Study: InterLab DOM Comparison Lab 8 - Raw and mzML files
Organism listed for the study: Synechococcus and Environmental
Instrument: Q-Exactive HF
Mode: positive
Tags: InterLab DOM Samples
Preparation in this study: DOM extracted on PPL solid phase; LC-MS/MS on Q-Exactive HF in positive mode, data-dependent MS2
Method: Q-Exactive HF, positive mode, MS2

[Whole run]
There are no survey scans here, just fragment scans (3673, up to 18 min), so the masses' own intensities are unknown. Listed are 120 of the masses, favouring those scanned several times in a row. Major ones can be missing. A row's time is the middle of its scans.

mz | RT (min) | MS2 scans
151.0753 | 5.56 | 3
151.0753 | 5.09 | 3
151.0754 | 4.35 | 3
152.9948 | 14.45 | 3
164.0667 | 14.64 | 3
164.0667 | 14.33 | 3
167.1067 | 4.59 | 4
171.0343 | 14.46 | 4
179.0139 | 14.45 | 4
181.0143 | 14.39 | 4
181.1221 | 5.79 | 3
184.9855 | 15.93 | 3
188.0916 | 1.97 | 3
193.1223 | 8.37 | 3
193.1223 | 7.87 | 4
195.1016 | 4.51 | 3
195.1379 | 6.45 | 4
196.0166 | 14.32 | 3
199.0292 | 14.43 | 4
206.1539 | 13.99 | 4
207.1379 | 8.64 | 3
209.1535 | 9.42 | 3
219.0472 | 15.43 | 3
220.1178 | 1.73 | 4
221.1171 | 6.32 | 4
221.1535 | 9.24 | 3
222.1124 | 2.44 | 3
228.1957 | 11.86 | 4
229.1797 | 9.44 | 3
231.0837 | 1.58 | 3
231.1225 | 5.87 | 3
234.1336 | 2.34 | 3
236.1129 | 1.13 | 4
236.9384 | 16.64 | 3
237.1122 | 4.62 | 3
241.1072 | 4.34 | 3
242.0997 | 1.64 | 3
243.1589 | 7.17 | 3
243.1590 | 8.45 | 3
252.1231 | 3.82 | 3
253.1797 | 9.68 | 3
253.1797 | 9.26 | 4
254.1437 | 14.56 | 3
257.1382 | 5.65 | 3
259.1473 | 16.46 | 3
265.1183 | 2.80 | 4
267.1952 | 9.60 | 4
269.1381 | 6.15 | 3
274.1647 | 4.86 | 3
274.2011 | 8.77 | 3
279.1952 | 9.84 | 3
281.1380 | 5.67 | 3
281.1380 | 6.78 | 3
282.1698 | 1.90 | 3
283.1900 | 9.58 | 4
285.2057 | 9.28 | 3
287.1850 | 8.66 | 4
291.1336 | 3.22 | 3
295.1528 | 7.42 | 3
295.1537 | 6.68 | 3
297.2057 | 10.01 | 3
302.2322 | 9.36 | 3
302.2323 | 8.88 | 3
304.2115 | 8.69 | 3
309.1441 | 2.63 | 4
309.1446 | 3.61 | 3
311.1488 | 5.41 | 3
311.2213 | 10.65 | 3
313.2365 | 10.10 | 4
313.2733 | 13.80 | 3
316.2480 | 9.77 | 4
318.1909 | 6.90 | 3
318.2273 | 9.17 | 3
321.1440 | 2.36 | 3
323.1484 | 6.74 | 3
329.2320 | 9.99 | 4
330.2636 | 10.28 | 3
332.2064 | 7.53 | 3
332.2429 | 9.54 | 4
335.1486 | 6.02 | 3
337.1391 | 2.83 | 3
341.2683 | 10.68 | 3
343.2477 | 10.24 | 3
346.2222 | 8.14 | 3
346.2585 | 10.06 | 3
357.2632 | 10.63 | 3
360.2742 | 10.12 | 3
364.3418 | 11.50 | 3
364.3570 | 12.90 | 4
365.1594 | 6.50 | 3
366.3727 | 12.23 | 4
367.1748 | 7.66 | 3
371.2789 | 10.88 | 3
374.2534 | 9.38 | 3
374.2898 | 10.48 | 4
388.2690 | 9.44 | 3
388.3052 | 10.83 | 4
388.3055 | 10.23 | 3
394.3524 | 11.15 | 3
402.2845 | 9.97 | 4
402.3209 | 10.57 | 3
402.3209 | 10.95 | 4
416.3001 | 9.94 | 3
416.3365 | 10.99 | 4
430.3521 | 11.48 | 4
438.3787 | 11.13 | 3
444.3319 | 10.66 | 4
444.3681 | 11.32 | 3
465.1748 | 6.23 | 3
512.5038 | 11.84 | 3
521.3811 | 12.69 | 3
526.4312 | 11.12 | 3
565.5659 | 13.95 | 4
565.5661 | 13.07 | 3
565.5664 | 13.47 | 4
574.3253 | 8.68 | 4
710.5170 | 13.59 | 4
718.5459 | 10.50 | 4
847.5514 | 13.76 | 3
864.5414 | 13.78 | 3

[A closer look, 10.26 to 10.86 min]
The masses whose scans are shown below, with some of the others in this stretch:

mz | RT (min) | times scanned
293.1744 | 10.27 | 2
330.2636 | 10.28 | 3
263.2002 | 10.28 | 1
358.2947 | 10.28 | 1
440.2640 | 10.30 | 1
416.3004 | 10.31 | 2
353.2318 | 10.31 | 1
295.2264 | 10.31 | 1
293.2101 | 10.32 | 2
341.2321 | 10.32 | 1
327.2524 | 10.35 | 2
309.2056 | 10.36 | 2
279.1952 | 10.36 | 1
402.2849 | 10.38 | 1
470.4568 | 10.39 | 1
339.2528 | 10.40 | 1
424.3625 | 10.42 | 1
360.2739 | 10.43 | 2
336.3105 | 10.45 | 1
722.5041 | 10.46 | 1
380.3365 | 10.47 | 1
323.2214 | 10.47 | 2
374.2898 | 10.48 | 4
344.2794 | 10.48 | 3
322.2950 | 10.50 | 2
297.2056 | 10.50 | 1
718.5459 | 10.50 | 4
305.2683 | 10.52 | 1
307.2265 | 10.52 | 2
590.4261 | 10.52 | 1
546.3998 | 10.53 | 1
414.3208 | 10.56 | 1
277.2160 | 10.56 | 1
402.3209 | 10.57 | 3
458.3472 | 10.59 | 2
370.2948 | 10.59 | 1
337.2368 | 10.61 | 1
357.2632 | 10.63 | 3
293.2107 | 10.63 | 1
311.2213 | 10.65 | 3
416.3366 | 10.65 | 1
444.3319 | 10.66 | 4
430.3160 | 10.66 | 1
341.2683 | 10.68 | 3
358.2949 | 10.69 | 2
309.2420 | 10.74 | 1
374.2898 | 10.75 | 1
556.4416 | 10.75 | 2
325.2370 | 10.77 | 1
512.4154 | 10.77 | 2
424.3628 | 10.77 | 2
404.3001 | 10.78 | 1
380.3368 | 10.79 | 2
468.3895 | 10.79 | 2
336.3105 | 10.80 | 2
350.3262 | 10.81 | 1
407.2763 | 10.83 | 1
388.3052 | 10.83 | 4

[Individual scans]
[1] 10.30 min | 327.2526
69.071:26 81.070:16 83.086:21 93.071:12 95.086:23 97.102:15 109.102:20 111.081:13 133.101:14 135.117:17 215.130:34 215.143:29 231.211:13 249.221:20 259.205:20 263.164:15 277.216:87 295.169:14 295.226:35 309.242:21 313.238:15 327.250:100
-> Mass differences fit H2O to 309.242, CH4O to 295.226. Low-mass fragments fit 135.117 C10H15+, 111.081 C7H11O+, 109.102 C8H13+, 97.102 C7H13+, 95.086 C7H11+, 93.071 C7H9+, 83.086 C6H11+, 81.070 C6H9+, 69.071 C5H9+.

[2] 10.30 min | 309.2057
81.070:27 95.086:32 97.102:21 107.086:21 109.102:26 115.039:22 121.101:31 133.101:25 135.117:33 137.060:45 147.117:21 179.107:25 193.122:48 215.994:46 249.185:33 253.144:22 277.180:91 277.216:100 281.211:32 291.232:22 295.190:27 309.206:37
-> Tentative composition C18H29O4+. (p = 0.85).
Annotated peaks: 309.206: precursor | 295.190: C17H27O4+ | 281.211: C17H29O3+ | 277.180: C17H25O3+ | 253.144: C14H21O4+ | 249.185: C16H25O2+ | 193.122: C12H17O2+ | 179.107: C11H15O2+ | 147.117: C11H15+ | 137.060: C8H9O2+ | 135.117: C10H15+ | 133.101: C10H13+ | 121.101: C9H13+ | 115.039: C5H7O3+ | 109.102: C8H13+ | 107.086: C8H11+ | 97.102: C7H13+ | 95.086: C7H11+ | 81.070: C6H9+

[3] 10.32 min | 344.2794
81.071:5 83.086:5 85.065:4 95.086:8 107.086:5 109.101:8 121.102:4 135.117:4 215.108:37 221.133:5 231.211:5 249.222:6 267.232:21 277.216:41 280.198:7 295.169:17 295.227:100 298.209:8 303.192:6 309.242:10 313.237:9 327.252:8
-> [M+NH4]+ of C19H34O4; a weak lead is methyl 7,12-dioxooctadecanoate, CCCCCCC(=O)CCCCC(=O)CCCCCC(=O)OC or something close to it. (p = 0.50). Likely class: Fatty Acyls.
Annotated peaks: 313.237: C18H33O4+ | 295.227: C18H31O3+ | 277.216: C18H29O2+ | 267.232: C17H31O2+ | 249.222: C17H29O+ | 231.211: C17H27+ | 109.101: C8H13+ | 107.086: C8H11+ | 95.086: C7H11+ | 85.065: C5H9O+ | 83.086: C6H11+ | 81.071: C6H9+

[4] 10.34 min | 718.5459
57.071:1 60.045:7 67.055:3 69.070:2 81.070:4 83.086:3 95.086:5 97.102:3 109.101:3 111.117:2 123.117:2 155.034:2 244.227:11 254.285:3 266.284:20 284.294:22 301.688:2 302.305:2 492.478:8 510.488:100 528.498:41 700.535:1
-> Ion C39H76NO10+, likely [M+H]+ of C39H75NO10; structure open. (p = 0.93). Likely class: Sphingolipids.
Annotated peaks: 528.498: C32H66NO4+ | 510.488: C32H64NO3+ | 492.478: C32H62NO2+ | 284.294: C18H38NO+ | 266.284: C18H36N+ | 244.227: C14H30NO2+ | 95.086: C7H11+ | 81.070: C6H9+ | 60.045: C2H6NO+
Structure candidates for C39H75NO10 [M+H]+, most likely first: 16% CCCCCCCCCCCCCCCC(O)C(COC1OC(C(=O)OC)C(O)C(O)C1O)NC(=O)C(O)CCCCCCCCCCCC | 84% not listed

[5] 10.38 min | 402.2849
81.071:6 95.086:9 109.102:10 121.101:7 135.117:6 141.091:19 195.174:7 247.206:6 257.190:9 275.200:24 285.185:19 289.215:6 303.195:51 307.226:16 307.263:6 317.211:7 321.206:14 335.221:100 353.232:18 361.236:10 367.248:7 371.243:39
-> Ion C21H40NO6+, likely [M+NH4]+ of C21H36O6; structure open. (p = 0.90).
Annotated peaks: 371.243: C20H35O6+ | 367.248: C21H35O5+ | 353.232: C20H33O5+ | 335.221: C20H31O4+ | 321.206: C19H29O4+ | 317.211: C20H29O3+ | 307.263: C20H35O2+ | 303.195: C19H27O3+ | 285.185: C19H25O2+ | 275.200: C18H27O2+ | 257.190: C18H25O+ | 195.174: C13H23O+ | 141.091: C8H13O2+ | 135.117: C10H15+ | 121.101: C9H13+ | 109.102: C8H13+ | 95.086: C7H11+ | 81.071: C6H9+

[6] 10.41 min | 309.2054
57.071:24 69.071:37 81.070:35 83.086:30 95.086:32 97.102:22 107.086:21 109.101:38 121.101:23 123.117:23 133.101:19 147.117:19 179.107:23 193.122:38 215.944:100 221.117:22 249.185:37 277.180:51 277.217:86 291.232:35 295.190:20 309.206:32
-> Tentative composition C18H29O4+. (p = 0.85).
Annotated peaks: 309.206: precursor | 295.190: C17H27O4+ | 277.180: C17H25O3+ | 249.185: C16H25O2+ | 221.117: C13H17O3+ | 193.122: C12H17O2+ | 179.107: C11H15O2+ | 147.117: C11H15+ | 133.101: C10H13+ | 123.117: C9H15+ | 121.101: C9H13+ | 109.101: C8H13+ | 107.086: C8H11+ | 97.102: C7H13+ | 95.086: C7H11+ | 83.086: C6H11+ | 81.070: C6H9+ | 69.071: C5H9+ | 57.071: C4H9+

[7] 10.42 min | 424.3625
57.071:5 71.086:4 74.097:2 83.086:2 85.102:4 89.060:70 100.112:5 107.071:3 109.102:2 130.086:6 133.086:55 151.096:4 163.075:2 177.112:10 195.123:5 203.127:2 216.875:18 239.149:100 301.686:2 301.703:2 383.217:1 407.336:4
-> Likely Laureth-5, CCCCCCCCCCCCOCCOCCOCCOCCOCCO or a close isomer (C22H46O6, [M+NH4]+). (p = 0.76). Likely class: Organooxygen compounds.
Annotated peaks: 239.149: C10H23O6+ | 195.123: C8H19O5+ | 151.096: C6H15O4+ | 71.086: C5H11+ | 57.071: C4H9+
Structure candidates for C22H46O6 [M+NH4]+, most likely first: 47% Laureth-5, CCCCCCCCCCCCOCCOCCOCCOCCOCCO | 17% CCCCCCCCCCC(C)OCCOCCOCCOCCOCCO | 9% CCCCCCCCCC(CC)OCCOCCOCCOCCOCCO | 4% CCCCCCCC(CCCC)OCCOCCOCCOCCOCCO | 23% not listed

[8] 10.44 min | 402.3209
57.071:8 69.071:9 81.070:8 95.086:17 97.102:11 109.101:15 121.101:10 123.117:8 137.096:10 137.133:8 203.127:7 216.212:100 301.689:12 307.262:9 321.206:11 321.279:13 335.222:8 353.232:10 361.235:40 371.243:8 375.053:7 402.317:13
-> Ion formula C22H44NO5+; adduct and structure open. This scan alone may not settle the call. Much of the strong signal is not assigned to this ion.

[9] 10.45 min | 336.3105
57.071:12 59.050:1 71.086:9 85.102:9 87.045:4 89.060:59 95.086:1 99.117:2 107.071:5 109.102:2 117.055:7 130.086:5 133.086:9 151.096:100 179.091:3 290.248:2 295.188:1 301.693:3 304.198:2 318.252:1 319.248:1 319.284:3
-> [M+NH4]+ of C18H38O4; a weak lead is Triethylene Glycol Monododecyl Ether, CCCCCCCCCCCCOCCOCCOCCO or something close to it. (p = 0.69). Likely class: Organooxygen compounds.
Annotated peaks: 151.096: C6H15O4+ | 117.055: C5H9O3+ | 107.071: C4H11O3+ | 87.045: C4H7O2+ | 85.102: C6H13+ | 71.086: C5H11+ | 57.071: C4H9+

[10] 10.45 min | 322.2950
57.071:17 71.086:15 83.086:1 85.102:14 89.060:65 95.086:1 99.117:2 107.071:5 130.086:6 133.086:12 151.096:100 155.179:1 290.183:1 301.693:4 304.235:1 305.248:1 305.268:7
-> Likely 2-[2-(2-undecoxyethoxy)ethoxy]ethanol, CCCCCCCCCCCOCCOCCOCCO or a close isomer (C17H36O4, [M+NH4]+). (p = 0.72). Likely class: Organooxygen compounds.
Annotated peaks: 151.096: C6H15O4+ | 107.071: C4H11O3+ | 85.102: C6H13+ | 71.086: C5H11+ | 57.071: C4H9+

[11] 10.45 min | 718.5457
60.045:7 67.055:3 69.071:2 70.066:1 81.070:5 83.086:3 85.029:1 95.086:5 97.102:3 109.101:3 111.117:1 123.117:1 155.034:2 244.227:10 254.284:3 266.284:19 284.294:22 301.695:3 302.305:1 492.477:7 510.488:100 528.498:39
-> Ion C39H76NO10+, likely [M+H]+ of C39H75NO10; structure open. (p = 0.93). Likely class: Sphingolipids.
Annotated peaks: 528.498: C32H66NO4+ | 510.488: C32H64NO3+ | 492.477: C32H62NO2+ | 284.294: C18H38NO+ | 266.284: C18H36N+ | 244.227: C14H30NO2+ | 95.086: C7H11+ | 81.070: C6H9+ | 60.045: C2H6NO+
Structure candidates for C39H75NO10 [M+H]+, most likely first: 16% CCCCCCCCCCCCCCCC(O)C(COC1OC(C(=O)OC)C(O)C(O)C1O)NC(=O)C(O)CCCCCCCCCCCC | 84% not listed

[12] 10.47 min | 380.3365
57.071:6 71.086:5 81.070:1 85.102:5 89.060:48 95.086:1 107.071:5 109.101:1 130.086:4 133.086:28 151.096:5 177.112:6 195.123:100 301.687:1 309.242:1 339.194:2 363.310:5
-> [M+NH4]+ of C20H42O5; a weak lead is 3,6,9,12-Tetraoxatetracosan-1-ol, CCCCCCCCCCCCOCCOCCOCCOCCO or something close to it. (p = 0.68). Likely class: Organooxygen compounds.
Annotated peaks: 195.123: C8H19O5+ | 151.096: C6H15O4+ | 107.071: C4H11O3+ | 85.102: C6H13+ | 71.086: C5H11+ | 57.071: C4H9+

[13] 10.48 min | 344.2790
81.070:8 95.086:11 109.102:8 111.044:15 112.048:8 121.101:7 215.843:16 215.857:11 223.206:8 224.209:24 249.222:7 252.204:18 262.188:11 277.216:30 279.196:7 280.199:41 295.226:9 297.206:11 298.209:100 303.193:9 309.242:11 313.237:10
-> Ion C19H38NO4+, likely [M+NH4]+ of C19H34O4; structure open. Much of the strong signal is not assigned to this ion.

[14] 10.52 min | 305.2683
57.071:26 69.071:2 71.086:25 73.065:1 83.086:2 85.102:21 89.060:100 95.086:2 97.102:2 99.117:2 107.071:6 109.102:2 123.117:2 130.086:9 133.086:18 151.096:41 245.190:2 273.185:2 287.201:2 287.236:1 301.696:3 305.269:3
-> Comes out with scan 10, and together they fit one molecule, C17H36O4, as [M+NH4]+ there and [M+H]+ here. Likely 2-[2-(2-undecoxyethoxy)ethoxy]ethanol, CCCCCCCCCCCOCCOCCOCCO or a close isomer (C17H36O4, [M+H]+). (p = 0.71). Likely class: Organooxygen compounds.
Annotated peaks: 305.269: precursor | 151.096: C6H15O4+ | 107.071: C4H11O3+ | 85.102: C6H13+ | 71.086: C5H11+ | 57.071: C4H9+

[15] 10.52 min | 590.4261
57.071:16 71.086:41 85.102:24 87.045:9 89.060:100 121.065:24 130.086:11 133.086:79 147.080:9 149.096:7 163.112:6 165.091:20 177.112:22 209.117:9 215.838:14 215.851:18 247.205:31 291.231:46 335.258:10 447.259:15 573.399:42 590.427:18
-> [M+NH4]+ of C31H56O9; a weak lead is CCCCCCCCCc1ccc(OCCOCCOCCOCCOCCOCCOCCOCCO)cc1 or something close to it. (p = 0.52). Likely class: Phenol ethers.
Annotated peaks: 590.427: precursor | 573.399: C31H57O9+ | 447.259: C22H39O9+ | 247.205: C17H27O+ | 209.117: C12H17O3+ | 165.091: C10H13O2+ | 163.112: C11H15O+ | 149.096: C10H13O+ | 147.080: C10H11O+ | 121.065: C8H9O+ | 87.045: C4H7O2+ | 85.102: C6H13+ | 71.086: C5H11+ | 57.071: C4H9+
Structure candidates for C31H56O9 [M+NH4]+, most likely first: 30% CCCCCCCCCc1ccc(OCCOCCOCCOCCOCCOCCOCCOCCO)cc1 | 20% CCCCCCC(C)(C)c1ccc(OCCOCCOCCOCCOCCOCCOCCOCCO)cc1 | 50% not listed

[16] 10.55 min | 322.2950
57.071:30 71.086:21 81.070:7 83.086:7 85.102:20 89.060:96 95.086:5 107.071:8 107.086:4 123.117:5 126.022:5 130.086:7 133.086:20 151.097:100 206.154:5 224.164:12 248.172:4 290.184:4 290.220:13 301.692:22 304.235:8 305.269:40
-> [M+NH4]+ of C17H36O4; a weak lead is 2-[2-(2-undecoxyethoxy)ethoxy]ethanol, CCCCCCCCCCCOCCOCCOCCO or something close to it. (p = 0.70). Likely class: Organooxygen compounds.
Annotated peaks: 305.269: C17H37O4+ | 151.097: C6H15O4+ | 123.117: C9H15+ | 107.086: C8H11+ | 107.071: C4H11O3+ | 95.086: C7H11+ | 85.102: C6H13+ | 83.086: C6H11+ | 81.070: C6H9+ | 71.086: C5H11+ | 57.071: C4H9+

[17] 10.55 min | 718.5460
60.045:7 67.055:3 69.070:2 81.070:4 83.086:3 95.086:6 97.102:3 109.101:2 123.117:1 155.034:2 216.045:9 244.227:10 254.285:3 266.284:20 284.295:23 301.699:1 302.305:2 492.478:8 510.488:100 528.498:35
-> Ion C39H76NO10+, likely [M+H]+ of C39H75NO10; structure open. (p = 0.93).
Annotated peaks: 528.498: C32H66NO4+ | 510.488: C32H64NO3+ | 492.478: C32H62NO2+ | 284.295: C18H38NO+ | 266.284: C18H36N+ | 244.227: C14H30NO2+ | 95.086: C7H11+ | 81.070: C6H9+ | 60.045: C2H6NO+
Structure candidates for C39H75NO10 [M+H]+, most likely first: 16% CCCCCCCCCCCCCCCC(O)C(COC1OC(C(=O)OC)C(O)C(O)C1O)NC(=O)C(O)CCCCCCCCCCCC | 84% not listed

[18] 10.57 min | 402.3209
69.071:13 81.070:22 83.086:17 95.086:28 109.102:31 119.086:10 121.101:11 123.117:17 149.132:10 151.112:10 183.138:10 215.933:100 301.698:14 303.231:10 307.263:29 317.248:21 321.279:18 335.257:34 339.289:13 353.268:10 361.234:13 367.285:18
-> Ion C22H44NO5+, likely [M+NH4]+ of C22H40O5; structure open. (p = 0.85).
Annotated peaks: 367.285: C22H39O4+ | 353.268: C21H37O4+ | 321.279: C21H37O2+ | 317.248: C21H33O2+ | 307.263: C20H35O2+ | 183.138: C11H19O2+ | 151.112: C10H15O+ | 149.132: C11H17+ | 123.117: C9H15+ | 121.101: C9H13+ | 119.086: C9H11+ | 109.102: C8H13+ | 95.086: C7H11+ | 83.086: C6H11+ | 81.070: C6H9+ | 69.071: C5H9+

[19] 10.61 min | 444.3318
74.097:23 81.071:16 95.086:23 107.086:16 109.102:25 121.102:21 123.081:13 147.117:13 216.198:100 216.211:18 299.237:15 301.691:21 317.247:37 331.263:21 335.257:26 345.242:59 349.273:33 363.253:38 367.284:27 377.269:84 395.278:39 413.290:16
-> Tentative composition C24H46NO6+. (p = 0.84).
Annotated peaks: 413.290: C23H41O6+ | 377.269: C23H37O4+ | 367.284: C22H39O4+ | 363.253: C22H35O4+ | 345.242: C22H33O3+ | 331.263: C22H35O2+ | 299.237: C21H31O+ | 147.117: C11H15+ | 123.081: C8H11O+ | 121.102: C9H13+ | 109.102: C8H13+ | 107.086: C8H11+ | 95.086: C7H11+ | 81.071: C6H9+ | 74.097: C4H12N+

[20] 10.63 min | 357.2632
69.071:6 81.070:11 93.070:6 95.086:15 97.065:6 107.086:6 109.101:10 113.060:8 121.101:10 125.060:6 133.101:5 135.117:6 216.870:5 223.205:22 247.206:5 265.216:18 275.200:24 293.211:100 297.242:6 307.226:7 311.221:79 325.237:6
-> Ion C20H37O5+, likely [M+H]+ of C20H36O5; structure open. (p = 0.89).
Annotated peaks: 325.237: C19H33O4+ | 311.221: C18H31O4+ | 293.211: C18H29O3+ | 275.200: C18H27O2+ | 265.216: C17H29O2+ | 247.206: C17H27O+ | 223.205: C15H27O+ | 135.117: C10H15+ | 133.101: C10H13+ | 125.060: C7H9O2+ | 121.101: C9H13+ | 113.060: C6H9O2+ | 109.101: C8H13+ | 107.086: C8H11+ | 97.065: C6H9O+ | 95.086: C7H11+ | 93.070: C7H9+ | 81.070: C6H9+ | 69.071: C5H9+

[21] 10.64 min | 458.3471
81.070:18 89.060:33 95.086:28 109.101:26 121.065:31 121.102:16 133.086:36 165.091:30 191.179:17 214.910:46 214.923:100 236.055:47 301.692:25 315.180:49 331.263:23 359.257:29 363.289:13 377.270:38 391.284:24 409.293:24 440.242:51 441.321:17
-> Ion C25H48NO6+, likely [M+NH4]+ of C25H44O6; structure open. (p = 0.72).
Annotated peaks: 441.321: C25H45O6+ | 391.284: C24H39O4+ | 377.270: C23H37O4+ | 331.263: C22H35O2+ | 315.180: C16H27O6+ | 191.179: C14H23+ | 165.091: C10H13O2+ | 121.102: C9H13+ | 121.065: C8H9O+ | 109.101: C8H13+ | 95.086: C7H11+ | 81.070: C6H9+

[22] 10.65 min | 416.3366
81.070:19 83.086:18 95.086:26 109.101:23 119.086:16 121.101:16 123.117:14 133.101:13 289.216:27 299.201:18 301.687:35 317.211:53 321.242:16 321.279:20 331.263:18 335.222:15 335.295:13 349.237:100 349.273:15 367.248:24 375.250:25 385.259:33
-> Tentative composition C23H46NO5+. This scan alone may not settle the call.

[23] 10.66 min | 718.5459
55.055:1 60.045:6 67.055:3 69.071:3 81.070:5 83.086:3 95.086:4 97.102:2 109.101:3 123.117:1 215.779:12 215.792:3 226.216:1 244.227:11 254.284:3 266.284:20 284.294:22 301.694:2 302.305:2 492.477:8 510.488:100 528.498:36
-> Ion C39H76NO10+, likely [M+H]+ of C39H75NO10; structure open. (p = 0.93). Likely class: Sphingolipids.
Annotated peaks: 528.498: C32H66NO4+ | 510.488: C32H64NO3+ | 492.477: C32H62NO2+ | 284.294: C18H38NO+ | 266.284: C18H36N+ | 244.227: C14H30NO2+ | 95.086: C7H11+ | 81.070: C6H9+ | 60.045: C2H6NO+
Structure candidates for C39H75NO10 [M+H]+, most likely first: 16% CCCCCCCCCCCCCCCC(O)C(COC1OC(C(=O)OC)C(O)C(O)C1O)NC(=O)C(O)CCCCCCCCCCCC | 84% not listed

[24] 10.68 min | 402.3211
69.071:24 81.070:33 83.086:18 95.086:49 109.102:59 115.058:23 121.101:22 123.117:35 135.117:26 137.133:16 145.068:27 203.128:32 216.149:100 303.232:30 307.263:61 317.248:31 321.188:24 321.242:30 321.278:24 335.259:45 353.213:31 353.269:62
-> Ion C22H44NO5+, likely [M+NH4]+ of C22H40O5; structure open. (p = 0.93).
Annotated peaks: 353.269: C21H37O4+ | 335.259: C21H35O3+ | 321.242: C20H33O3+ | 317.248: C21H33O2+ | 303.232: C20H31O2+ | 203.128: C10H19O4+ | 137.133: C10H17+ | 135.117: C10H15+ | 123.117: C9H15+ | 121.101: C9H13+ | 109.102: C8H13+ | 95.086: C7H11+ | 83.086: C6H11+ | 81.070: C6H9+ | 69.071: C5H9+

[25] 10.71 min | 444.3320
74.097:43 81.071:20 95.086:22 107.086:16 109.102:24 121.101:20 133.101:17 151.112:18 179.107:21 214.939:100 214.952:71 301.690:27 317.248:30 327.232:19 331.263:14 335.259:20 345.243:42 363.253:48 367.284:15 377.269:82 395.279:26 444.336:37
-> Ion formula C24H46NO6+; adduct and structure open. This scan alone may not settle the call. (p = 0.93).
Annotated peaks: 444.336: precursor | 395.279: C23H39O5+ | 377.269: C23H37O4+ | 367.284: C22H39O4+ | 363.253: C22H35O4+ | 345.243: C22H33O3+ | 335.259: C21H35O3+ | 331.263: C22H35O2+ | 327.232: C22H31O2+ | 317.248: C21H33O2+ | 179.107: C11H15O2+ | 151.112: C10H15O+ | 133.101: C10H13+ | 121.101: C9H13+ | 109.102: C8H13+ | 107.086: C8H11+ | 95.086: C7H11+ | 81.071: C6H9+

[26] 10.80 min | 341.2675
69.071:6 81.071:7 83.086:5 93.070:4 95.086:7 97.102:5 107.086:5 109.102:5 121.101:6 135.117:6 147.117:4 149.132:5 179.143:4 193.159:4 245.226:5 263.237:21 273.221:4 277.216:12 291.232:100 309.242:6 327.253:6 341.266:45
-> Ion C20H37O4+, likely [M+H]+ of C20H36O4; structure open. (p = 0.84).
Annotated peaks: 341.266: precursor | 327.253: C19H35O4+ | 291.232: C19H31O2+ | 277.216: C18H29O2+ | 263.237: C18H31O+ | 245.226: C18H29+ | 193.159: C13H21O+ | 149.132: C11H17+ | 147.117: C11H15+ | 135.117: C10H15+ | 121.101: C9H13+ | 109.102: C8H13+ | 107.086: C8H11+ | 97.102: C7H13+ | 95.086: C7H11+ | 93.070: C7H9+ | 83.086: C6H11+ | 81.071: C6H9+ | 69.071: C5H9+

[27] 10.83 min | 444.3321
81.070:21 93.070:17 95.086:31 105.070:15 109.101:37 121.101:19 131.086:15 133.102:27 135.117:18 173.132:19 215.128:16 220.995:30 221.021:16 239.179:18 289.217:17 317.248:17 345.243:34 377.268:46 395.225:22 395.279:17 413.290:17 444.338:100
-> Low-mass fragments fit 173.132 C13H17+, 135.117 C10H15+, 133.102 C10H13+, 131.086 C10H11+, 121.101 C9H13+, 109.101 C8H13+, 105.070 C8H9+, 95.086 C7H11+, 93.070 C7H9+, 81.070 C6H9+.

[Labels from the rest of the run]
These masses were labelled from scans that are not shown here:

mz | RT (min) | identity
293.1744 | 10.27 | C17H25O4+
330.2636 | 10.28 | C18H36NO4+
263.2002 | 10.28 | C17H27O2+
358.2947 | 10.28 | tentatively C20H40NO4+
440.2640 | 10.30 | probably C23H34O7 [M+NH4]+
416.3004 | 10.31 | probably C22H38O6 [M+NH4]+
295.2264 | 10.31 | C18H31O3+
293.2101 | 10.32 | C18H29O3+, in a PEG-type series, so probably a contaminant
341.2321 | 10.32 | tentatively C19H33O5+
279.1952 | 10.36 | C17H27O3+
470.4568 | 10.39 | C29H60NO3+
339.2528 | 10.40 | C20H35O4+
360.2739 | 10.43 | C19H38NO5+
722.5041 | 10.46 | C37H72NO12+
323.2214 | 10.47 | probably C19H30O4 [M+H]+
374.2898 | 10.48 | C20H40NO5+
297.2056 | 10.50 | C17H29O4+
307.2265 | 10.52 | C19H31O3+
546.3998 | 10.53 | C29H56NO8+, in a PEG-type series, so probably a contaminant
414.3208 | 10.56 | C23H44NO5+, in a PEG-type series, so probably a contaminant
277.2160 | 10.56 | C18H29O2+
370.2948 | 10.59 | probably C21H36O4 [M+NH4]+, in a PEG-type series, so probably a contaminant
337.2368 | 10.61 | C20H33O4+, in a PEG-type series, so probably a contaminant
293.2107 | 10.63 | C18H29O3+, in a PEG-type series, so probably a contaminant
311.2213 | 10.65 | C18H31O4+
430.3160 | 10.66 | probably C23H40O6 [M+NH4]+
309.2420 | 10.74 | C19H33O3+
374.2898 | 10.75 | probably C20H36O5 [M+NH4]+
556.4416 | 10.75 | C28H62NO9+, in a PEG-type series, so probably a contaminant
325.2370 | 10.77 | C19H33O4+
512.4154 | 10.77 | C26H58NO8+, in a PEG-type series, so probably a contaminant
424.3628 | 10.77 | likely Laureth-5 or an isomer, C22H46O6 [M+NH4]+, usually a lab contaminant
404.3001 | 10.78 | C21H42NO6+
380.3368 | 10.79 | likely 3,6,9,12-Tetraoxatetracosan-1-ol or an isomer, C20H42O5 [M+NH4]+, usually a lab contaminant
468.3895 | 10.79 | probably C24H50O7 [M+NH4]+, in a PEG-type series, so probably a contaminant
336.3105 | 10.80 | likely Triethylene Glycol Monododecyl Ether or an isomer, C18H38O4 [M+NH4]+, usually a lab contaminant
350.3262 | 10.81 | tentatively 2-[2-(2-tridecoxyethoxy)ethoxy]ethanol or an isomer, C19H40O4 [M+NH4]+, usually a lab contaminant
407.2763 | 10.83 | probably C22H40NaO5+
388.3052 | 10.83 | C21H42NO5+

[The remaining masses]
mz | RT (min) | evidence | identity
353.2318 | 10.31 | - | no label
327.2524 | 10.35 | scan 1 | no label
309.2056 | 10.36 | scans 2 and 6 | tentatively C18H29O4+
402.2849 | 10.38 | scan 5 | probably C21H36O6 [M+NH4]+
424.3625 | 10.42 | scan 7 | likely Laureth-5 or an isomer, C22H46O6 [M+NH4]+, usually a lab contaminant
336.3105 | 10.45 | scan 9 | tentatively Triethylene Glycol Monododecyl Ether or an isomer, C18H38O4 [M+NH4]+, usually a lab contaminant
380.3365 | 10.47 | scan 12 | tentatively 3,6,9,12-Tetraoxatetracosan-1-ol or an isomer, C20H42O5 [M+NH4]+, usually a lab contaminant
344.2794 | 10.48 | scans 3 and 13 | tentatively methyl 7,12-dioxooctadecanoate or an isomer, C19H34O4 [M+NH4]+
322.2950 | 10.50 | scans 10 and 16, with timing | probably [M+NH4]+ of the molecule that gives 305.2683 (likely 2-[2-(2-undecoxyethoxy)ethoxy]ethanol or an isomer), usually a lab contaminant
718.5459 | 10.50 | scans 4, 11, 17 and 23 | probably C39H75NO10 [M+H]+
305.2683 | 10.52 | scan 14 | likely 2-[2-(2-undecoxyethoxy)ethoxy]ethanol or an isomer, C17H36O4 [M+H]+, usually a lab contaminant
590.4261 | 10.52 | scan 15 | tentatively CCCCCCCCCc1ccc(OCCOCCOCCOCCOCCOCCOCCOCCO)cc1 or an isomer, C31H56O9 [M+NH4]+, usually a lab contaminant
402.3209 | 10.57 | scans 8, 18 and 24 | probably C22H40O5 [M+NH4]+
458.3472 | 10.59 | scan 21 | probably C25H44O6 [M+NH4]+, in a PEG-type series, so probably a contaminant
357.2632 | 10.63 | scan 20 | probably C20H36O5 [M+H]+
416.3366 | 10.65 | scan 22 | tentatively C23H46NO5+
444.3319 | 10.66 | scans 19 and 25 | tentatively C24H46NO6+
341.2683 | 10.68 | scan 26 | probably C20H36O4 [M+H]+
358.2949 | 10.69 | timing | probably [M+NH4]+ of the molecule that gives 341.2683 (C20H36O4)

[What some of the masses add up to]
- At 10.52 min, 2 masses probably come from one molecule, likely 2-[2-(2-undecoxyethoxy)ethoxy]ethanol or an isomer (C17H36O4), usually a lab contaminant: 305.2683 [M+H]+ and 322.2950 [M+NH4]+.
- At 10.68 min, 2 masses probably come from one molecule, C20H36O4: 341.2683 [M+H]+ and 358.2949 [M+NH4]+.